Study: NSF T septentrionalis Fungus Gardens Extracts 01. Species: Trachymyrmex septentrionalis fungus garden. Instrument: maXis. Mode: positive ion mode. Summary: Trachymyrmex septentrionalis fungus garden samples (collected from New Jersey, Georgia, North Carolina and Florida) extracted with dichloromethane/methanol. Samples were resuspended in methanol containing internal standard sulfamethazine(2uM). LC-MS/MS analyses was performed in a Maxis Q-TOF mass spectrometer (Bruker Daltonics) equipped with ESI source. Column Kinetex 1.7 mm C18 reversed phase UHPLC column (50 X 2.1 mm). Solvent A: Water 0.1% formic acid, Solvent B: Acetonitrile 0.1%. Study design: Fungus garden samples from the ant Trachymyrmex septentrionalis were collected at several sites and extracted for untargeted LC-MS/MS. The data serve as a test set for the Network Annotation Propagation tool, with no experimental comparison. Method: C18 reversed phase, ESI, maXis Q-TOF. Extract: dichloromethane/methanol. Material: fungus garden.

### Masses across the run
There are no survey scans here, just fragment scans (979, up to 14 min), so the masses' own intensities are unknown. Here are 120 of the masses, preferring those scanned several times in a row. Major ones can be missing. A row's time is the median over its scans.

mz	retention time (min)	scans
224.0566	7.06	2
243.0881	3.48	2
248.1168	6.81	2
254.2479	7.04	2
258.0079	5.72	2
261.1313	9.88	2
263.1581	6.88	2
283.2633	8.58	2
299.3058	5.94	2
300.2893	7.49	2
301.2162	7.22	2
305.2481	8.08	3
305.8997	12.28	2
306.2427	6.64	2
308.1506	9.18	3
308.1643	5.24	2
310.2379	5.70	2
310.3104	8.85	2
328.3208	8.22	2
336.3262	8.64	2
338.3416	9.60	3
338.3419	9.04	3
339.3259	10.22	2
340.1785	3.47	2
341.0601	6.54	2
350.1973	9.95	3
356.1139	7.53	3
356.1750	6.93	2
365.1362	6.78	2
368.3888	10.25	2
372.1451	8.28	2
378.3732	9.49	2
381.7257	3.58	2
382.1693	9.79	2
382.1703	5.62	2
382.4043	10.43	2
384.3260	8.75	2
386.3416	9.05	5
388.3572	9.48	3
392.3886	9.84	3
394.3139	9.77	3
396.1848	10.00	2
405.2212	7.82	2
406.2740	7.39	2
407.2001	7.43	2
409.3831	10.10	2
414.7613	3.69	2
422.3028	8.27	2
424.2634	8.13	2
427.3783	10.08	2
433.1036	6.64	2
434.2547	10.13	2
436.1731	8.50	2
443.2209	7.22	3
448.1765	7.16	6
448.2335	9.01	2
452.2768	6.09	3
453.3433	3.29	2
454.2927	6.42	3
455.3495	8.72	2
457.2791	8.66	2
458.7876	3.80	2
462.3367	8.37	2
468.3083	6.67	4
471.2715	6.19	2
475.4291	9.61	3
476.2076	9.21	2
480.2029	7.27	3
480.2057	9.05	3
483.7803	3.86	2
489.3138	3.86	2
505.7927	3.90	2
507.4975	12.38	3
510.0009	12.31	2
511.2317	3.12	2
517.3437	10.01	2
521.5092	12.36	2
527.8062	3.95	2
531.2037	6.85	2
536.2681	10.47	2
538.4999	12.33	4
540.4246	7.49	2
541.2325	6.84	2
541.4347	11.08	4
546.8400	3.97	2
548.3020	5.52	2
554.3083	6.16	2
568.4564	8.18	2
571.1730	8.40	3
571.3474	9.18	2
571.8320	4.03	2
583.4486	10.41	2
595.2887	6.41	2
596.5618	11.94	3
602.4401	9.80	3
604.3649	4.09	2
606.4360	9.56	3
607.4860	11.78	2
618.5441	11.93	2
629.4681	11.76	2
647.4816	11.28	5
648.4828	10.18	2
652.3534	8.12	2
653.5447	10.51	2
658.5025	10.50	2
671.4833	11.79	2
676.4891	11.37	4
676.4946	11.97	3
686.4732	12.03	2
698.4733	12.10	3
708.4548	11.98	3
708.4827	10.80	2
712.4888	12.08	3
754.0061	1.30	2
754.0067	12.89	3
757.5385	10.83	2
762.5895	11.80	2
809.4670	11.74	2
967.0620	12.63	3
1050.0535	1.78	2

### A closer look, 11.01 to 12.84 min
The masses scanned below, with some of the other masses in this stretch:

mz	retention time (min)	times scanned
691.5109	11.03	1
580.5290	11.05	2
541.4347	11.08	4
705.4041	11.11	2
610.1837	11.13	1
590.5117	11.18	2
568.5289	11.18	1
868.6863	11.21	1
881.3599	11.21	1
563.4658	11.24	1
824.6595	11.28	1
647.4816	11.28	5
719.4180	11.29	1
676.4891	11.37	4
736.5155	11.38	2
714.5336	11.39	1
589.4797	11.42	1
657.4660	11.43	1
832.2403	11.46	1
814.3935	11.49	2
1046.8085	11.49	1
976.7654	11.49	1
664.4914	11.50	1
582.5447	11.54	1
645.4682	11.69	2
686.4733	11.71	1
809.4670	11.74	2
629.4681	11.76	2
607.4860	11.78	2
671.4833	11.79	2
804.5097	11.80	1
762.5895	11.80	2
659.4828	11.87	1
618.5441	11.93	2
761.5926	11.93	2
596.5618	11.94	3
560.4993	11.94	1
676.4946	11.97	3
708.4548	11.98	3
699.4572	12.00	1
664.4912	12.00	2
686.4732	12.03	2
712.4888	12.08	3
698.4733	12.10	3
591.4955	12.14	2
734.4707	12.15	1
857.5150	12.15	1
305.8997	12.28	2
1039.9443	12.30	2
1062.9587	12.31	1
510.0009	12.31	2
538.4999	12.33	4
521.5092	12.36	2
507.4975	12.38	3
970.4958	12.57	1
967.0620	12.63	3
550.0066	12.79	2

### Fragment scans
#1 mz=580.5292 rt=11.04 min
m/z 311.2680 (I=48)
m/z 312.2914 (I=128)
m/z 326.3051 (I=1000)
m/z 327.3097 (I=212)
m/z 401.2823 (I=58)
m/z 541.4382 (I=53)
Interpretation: Ion formula probably C36H70NO4+.
Assigned peaks: 326.3051 = C20H40NO2+

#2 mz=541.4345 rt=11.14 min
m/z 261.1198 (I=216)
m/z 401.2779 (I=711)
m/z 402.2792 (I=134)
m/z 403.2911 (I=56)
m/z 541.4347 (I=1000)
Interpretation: Ion formula probably C30H63NaO4P+. A better scan would help confirm this.
Assigned peaks: 401.2779 = C20H43NaO4P+ (C10H20 lost)

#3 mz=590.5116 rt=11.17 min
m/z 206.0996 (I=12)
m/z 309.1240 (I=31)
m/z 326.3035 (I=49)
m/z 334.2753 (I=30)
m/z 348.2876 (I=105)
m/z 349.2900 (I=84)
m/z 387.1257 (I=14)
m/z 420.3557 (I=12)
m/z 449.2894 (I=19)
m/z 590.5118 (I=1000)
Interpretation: The ion is C35H69NNaO4+. This ion alone may not settle the call.

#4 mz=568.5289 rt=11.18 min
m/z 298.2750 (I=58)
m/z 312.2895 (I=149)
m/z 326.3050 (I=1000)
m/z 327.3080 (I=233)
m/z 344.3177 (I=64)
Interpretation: Likely formula C35H69NO4 ([M+H]+, ion C35H70NO4+).
Assigned peaks: 298.2750 = C18H36NO2+ | 312.2895 = C19H38NO2+ | 326.3050 = C20H40NO2+

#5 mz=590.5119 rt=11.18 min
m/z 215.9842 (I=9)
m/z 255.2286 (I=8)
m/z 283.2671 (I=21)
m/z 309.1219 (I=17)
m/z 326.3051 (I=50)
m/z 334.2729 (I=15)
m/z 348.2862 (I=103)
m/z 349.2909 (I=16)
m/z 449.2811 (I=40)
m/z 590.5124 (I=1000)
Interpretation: Elutes with scan 4, and together they fit one molecule, C35H69NO4, as [M+H]+ there and [M+Na]+ here. So this ion is probably C35H69NNaO4+.
Assigned peaks: 326.3051 = C20H40NO2+ | 334.2729 = C19H37NNaO2+ | 348.2862 = C20H39NNaO2+ | 590.5124 = C35H69NNaO4+ precursor

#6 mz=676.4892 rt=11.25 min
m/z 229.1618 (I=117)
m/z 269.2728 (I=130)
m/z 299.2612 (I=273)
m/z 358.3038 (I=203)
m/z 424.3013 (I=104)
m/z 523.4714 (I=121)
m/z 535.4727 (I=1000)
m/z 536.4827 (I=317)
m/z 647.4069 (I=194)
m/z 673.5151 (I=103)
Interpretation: [M+H]+ of PE 31:1, C36H70NO8P (rule-based lipid annotation).
Assigned peaks: 299.2612 = C21H33N+• | 523.4714 = C33H63O4+ (C3H8NO4P lost) | 535.4727 = C34H63O4+ (C2H8NO4P lost)

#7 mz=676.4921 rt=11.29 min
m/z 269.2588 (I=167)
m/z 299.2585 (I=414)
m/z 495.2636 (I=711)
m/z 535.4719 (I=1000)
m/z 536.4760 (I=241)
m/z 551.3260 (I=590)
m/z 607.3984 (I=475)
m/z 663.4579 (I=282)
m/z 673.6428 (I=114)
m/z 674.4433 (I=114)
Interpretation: PE 31:1, C36H70NO8P, [M+H]+; phosphatidylethanolamine by its class-specific fragments.
Assigned peaks: 299.2585 = C18H35O3+ | 535.4719 = C34H63O4+ (C2H8NO4P lost)

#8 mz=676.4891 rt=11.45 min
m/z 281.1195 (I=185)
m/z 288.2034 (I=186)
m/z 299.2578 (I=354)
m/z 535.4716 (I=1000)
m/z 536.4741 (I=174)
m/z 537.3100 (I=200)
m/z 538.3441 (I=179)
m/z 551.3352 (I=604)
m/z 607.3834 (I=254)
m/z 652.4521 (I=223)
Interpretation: PE 31:1, C36H70NO8P, [M+H]+; phosphatidylethanolamine by its class-specific fragments.
Assigned peaks: 299.2578 = C18H35O3+ | 535.4716 = C34H63O4+ (C2H8NO4P lost)

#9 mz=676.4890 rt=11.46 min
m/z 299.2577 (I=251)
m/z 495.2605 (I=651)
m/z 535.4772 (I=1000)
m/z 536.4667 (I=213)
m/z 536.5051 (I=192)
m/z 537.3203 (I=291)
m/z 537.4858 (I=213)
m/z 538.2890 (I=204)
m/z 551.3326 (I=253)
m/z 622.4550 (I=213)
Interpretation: Ion formula probably C36H71NO8P+.

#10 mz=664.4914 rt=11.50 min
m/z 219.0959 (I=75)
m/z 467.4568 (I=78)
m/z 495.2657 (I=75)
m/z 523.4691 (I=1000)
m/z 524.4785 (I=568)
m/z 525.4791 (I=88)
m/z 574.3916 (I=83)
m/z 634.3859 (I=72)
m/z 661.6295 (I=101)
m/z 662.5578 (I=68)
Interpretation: Level 3: PE 30:0 | C35H70NO8P | [M+H]+.
Assigned peaks: 523.4691 = C33H63O4+ (C2H8NO4P lost)

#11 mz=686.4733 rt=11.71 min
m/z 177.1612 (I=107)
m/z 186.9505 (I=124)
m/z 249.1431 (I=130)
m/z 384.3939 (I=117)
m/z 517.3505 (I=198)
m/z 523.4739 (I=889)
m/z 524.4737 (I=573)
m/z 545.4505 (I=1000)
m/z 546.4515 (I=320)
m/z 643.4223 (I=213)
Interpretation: Ion formula probably C35H70NNaO8P+.
Assigned peaks: 523.4739 = C33H63O4+ (C2H7NNaO4P lost)

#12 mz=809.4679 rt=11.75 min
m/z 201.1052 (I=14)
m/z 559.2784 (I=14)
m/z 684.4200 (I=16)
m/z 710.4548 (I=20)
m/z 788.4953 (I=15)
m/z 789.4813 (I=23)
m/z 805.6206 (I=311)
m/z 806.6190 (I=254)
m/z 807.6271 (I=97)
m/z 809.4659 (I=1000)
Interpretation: Ion formula probably C41H70NaO14+. A better scan would help confirm this.

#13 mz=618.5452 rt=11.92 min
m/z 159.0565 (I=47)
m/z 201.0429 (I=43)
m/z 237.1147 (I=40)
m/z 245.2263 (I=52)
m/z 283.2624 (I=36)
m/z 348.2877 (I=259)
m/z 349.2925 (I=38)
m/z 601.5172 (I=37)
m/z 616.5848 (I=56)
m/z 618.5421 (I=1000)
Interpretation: The ion is C37H73NNaO4+. This ion alone may not settle the call.

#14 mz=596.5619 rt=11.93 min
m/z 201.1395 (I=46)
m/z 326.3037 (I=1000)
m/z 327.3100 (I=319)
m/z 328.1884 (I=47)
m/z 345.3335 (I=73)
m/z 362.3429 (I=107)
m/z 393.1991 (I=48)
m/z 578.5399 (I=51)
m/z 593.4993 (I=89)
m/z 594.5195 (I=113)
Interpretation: Ion formula probably C37H74NO4+.
Assigned peaks: 326.3037 = C20H40NO2+

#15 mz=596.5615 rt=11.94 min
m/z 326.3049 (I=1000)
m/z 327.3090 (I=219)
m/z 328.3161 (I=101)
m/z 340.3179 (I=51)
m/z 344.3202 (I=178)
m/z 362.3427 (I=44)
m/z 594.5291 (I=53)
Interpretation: The ion is C37H74NO4+.
Assigned peaks: 326.3049 = C20H40NO2+

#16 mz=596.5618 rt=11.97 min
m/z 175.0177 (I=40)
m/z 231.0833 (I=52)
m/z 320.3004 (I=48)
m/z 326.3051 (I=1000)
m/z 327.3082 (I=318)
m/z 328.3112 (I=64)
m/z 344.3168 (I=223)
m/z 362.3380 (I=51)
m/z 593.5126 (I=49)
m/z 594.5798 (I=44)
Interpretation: The ion is C37H74NO4+.
Assigned peaks: 326.3051 = C20H40NO2+ | 344.3168 = C20H42NO3+

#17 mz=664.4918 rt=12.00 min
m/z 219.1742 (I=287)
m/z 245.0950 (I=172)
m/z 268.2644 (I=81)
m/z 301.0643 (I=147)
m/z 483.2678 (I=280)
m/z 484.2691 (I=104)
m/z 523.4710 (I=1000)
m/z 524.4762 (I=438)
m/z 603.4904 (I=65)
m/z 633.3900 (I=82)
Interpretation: Fragments are those of a phosphatidylethanolamine. Mass fits PE 30:0, C35H70NO8P, as [M+H]+.
Assigned peaks: 219.1742 = C15H23O+ | 268.2644 = C17H34NO+ | 523.4710 = C33H63O4+ (C2H8NO4P lost)

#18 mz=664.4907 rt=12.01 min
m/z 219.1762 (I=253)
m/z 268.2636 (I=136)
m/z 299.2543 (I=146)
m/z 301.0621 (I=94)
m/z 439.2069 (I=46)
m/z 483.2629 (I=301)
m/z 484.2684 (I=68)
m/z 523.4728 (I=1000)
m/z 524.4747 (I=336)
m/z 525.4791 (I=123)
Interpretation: Level 3: PE 30:0 | C35H70NO8P | [M+H]+.
Assigned peaks: 268.2636 = C17H34NO+ | 523.4728 = C33H63O4+ (C2H8NO4P lost)

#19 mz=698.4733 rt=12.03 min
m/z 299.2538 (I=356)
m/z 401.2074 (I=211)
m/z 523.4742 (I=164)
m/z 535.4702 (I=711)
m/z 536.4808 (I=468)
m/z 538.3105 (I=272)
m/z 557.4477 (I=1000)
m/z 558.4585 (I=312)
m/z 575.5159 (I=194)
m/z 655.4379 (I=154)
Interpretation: [M+Na]+ of PE 31:1, C36H70NO8P. This ion alone may not settle the call.
Assigned peaks: 523.4742 = C33H63O4+ (C3H7NNaO4P lost)

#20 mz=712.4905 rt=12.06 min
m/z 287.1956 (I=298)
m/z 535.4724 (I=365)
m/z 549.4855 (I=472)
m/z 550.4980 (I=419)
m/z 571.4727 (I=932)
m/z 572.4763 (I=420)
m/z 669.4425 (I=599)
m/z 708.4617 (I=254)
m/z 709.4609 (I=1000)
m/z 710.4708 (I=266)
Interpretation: [M+H]+ of PE 34:4, C39H70NO8P (rule-based lipid annotation).
Assigned peaks: 535.4724 = C34H63O4+ (C5H8NO4P lost) | 549.4855 = C35H65O4+ (C4H6NO4P lost) | 571.4727 = C37H63O4+ (C2H8NO4P lost)

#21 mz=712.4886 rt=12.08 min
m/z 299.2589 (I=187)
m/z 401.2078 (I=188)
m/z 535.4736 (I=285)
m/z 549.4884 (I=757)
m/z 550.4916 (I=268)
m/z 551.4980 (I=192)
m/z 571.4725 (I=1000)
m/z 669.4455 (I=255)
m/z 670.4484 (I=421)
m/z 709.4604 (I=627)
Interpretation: Likely formula C37H72NO8P ([M+Na]+, ion C37H72NNaO8P+).
Assigned peaks: 299.2589 = C18H35O3+ | 535.4736 = C34H63O4+ (C3H9NNaO4P lost) | 549.4884 = C35H65O4+ (C2H7NNaO4P lost) | 551.4980 = C33H68NaO4+ (C4H4NO4P lost) | 669.4455 = C35H67NaO8P+ (C2H5N lost)

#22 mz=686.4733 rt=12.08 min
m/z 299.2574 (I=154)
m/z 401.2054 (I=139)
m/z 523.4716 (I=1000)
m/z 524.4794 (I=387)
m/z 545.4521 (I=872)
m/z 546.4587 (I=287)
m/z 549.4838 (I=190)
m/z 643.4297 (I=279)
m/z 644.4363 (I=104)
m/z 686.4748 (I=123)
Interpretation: Appears at about the same time as scan 17, and together they fit one molecule, C35H70NO8P, as [M+H]+ there and [M+Na]+ here. That would make the ion C35H70NNaO8P+.
Assigned peaks: 299.2574 = C18H35O3+ | 401.2054 = C18H35NaO6P+ | 545.4521 = C33H62NaO4+ (C2H8NO4P lost) | 549.4838 = C33H66NaO4+ (C2H4NO4P lost) | 643.4297 = C33H65NaO8P+ (C2H5N lost) | 686.4748 = C35H70NNaO8P+ precursor

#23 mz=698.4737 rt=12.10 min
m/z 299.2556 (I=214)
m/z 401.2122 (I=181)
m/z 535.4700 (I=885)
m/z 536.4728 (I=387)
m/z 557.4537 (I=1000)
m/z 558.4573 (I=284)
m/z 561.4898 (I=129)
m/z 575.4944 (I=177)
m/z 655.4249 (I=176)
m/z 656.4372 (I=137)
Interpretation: Probably PE 31:1, C36H70NO8P, as [M+Na]+. A better scan would help confirm this.
Assigned peaks: 557.4537 = C34H62NaO4+ (C2H8NO4P lost)

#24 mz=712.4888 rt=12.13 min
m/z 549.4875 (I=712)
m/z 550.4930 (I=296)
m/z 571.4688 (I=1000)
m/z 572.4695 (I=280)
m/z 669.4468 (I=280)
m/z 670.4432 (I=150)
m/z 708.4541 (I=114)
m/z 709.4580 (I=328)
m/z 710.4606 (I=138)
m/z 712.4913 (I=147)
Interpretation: Likely formula C39H70NO8P ([M+H]+, ion C39H71NO8P+). Likely class: Glycerophospholipids.
Assigned peaks: 549.4875 = C35H65O4+ (C4H6NO4P lost) | 571.4688 = C37H63O4+ (C2H8NO4P lost) | 669.4468 = C37H66O8P+ (C2H5N lost) | 670.4432 = C36H65NO8P+ (C3H6 lost) | 712.4913 = C39H71NO8P+ precursor

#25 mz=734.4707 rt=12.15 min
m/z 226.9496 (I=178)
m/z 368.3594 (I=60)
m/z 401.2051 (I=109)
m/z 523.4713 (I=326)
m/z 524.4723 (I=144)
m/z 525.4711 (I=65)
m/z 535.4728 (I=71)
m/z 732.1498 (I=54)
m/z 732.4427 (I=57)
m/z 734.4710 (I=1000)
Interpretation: Elutes with scan 20, and together they fit one molecule, C39H70NO8P, as [M+H]+ there and [M+Na]+ here. Probably PE 34:4, C39H70NO8P, as [M+Na]+. This ion alone may not settle the call.
Assigned peaks: 401.2051 = C18H35NaO6P+ | 535.4728 = C34H63O4+ (C5H7NNaO4P lost) | 734.4710 = C39H70NNaO8P+ precursor

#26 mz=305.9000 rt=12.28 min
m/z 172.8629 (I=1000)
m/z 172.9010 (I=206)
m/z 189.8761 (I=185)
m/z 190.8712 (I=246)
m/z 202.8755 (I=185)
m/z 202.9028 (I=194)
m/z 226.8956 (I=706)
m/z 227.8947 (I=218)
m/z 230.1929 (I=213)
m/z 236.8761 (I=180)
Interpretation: Reads as inorganic or metal-containing ion.

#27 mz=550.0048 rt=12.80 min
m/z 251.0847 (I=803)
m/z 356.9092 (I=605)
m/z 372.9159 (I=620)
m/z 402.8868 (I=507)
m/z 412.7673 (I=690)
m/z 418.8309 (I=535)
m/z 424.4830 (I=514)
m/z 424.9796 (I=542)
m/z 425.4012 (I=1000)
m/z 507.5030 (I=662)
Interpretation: Reads as inorganic or metal-containing ion.

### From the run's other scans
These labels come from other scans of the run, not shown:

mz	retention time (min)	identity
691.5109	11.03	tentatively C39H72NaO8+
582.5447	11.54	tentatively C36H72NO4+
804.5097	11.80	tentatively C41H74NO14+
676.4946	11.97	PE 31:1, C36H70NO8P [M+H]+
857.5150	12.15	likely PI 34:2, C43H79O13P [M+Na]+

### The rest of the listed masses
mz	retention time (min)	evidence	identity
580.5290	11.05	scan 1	tentatively C36H70NO4+
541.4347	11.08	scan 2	tentatively C30H63NaO4P+
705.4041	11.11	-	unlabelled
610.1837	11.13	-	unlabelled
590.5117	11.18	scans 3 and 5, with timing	probably [M+Na]+ of the molecule that gives 568.5289 (C35H69NO4)
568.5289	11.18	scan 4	probably C35H69NO4 [M+H]+
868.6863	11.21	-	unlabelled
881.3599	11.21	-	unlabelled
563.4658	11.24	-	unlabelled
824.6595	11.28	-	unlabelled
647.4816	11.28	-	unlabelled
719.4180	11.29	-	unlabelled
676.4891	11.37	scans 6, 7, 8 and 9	PE 31:1, C36H70NO8P [M+H]+
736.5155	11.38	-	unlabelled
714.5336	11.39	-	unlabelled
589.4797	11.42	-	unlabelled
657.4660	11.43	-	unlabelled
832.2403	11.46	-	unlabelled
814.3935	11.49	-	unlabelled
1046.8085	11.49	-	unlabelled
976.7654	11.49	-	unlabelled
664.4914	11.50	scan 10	PE 30:0, C35H70NO8P [M+H]+
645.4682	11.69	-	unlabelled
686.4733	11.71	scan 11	tentatively C35H70NNaO8P+
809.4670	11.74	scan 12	tentatively C41H70NaO14+
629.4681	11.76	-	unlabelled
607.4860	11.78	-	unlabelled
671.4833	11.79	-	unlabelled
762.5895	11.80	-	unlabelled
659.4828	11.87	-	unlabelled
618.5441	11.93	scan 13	probably C37H73NNaO4+
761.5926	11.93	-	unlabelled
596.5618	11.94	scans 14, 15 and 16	tentatively C37H74NO4+
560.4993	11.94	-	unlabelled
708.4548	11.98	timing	probably [M+2Na-H]+ of the molecule that gives 664.4912 (PE 30:0)
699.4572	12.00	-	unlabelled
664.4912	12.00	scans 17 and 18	PE 30:0, C35H70NO8P [M+H]+
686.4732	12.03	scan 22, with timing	probably [M+Na]+ of the molecule that gives 664.4912 (PE 30:0)
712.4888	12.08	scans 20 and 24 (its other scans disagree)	PE 34:4, C39H70NO8P [M+H]+
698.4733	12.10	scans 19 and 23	likely PE 31:1, C36H70NO8P [M+Na]+
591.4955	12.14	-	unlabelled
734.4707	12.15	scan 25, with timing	probably [M+Na]+ of the molecule that gives 712.4888 (PE 34:4)
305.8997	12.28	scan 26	probably an inorganic or metal-containing ion
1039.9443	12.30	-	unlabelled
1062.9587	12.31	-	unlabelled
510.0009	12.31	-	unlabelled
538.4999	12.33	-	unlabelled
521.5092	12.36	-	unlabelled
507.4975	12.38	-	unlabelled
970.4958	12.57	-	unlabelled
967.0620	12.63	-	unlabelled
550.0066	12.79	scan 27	probably an inorganic or metal-containing ion

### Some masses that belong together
- At 11.18 min, 2 masses probably come from one molecule, C35H69NO4: 568.5289 [M+H]+ and 590.5117 [M+Na]+.
- At 12.00 min, 3 masses probably come from one molecule, PE 30:0 (C35H70NO8P): 664.4912 [M+H]+, 686.4732 [M+Na]+ and 708.4548 [M+2Na-H]+.
- At 12.08 min, 2 masses probably come from one molecule, PE 34:4 (C39H70NO8P): 712.4888 [M+H]+ and 734.4707 [M+Na]+.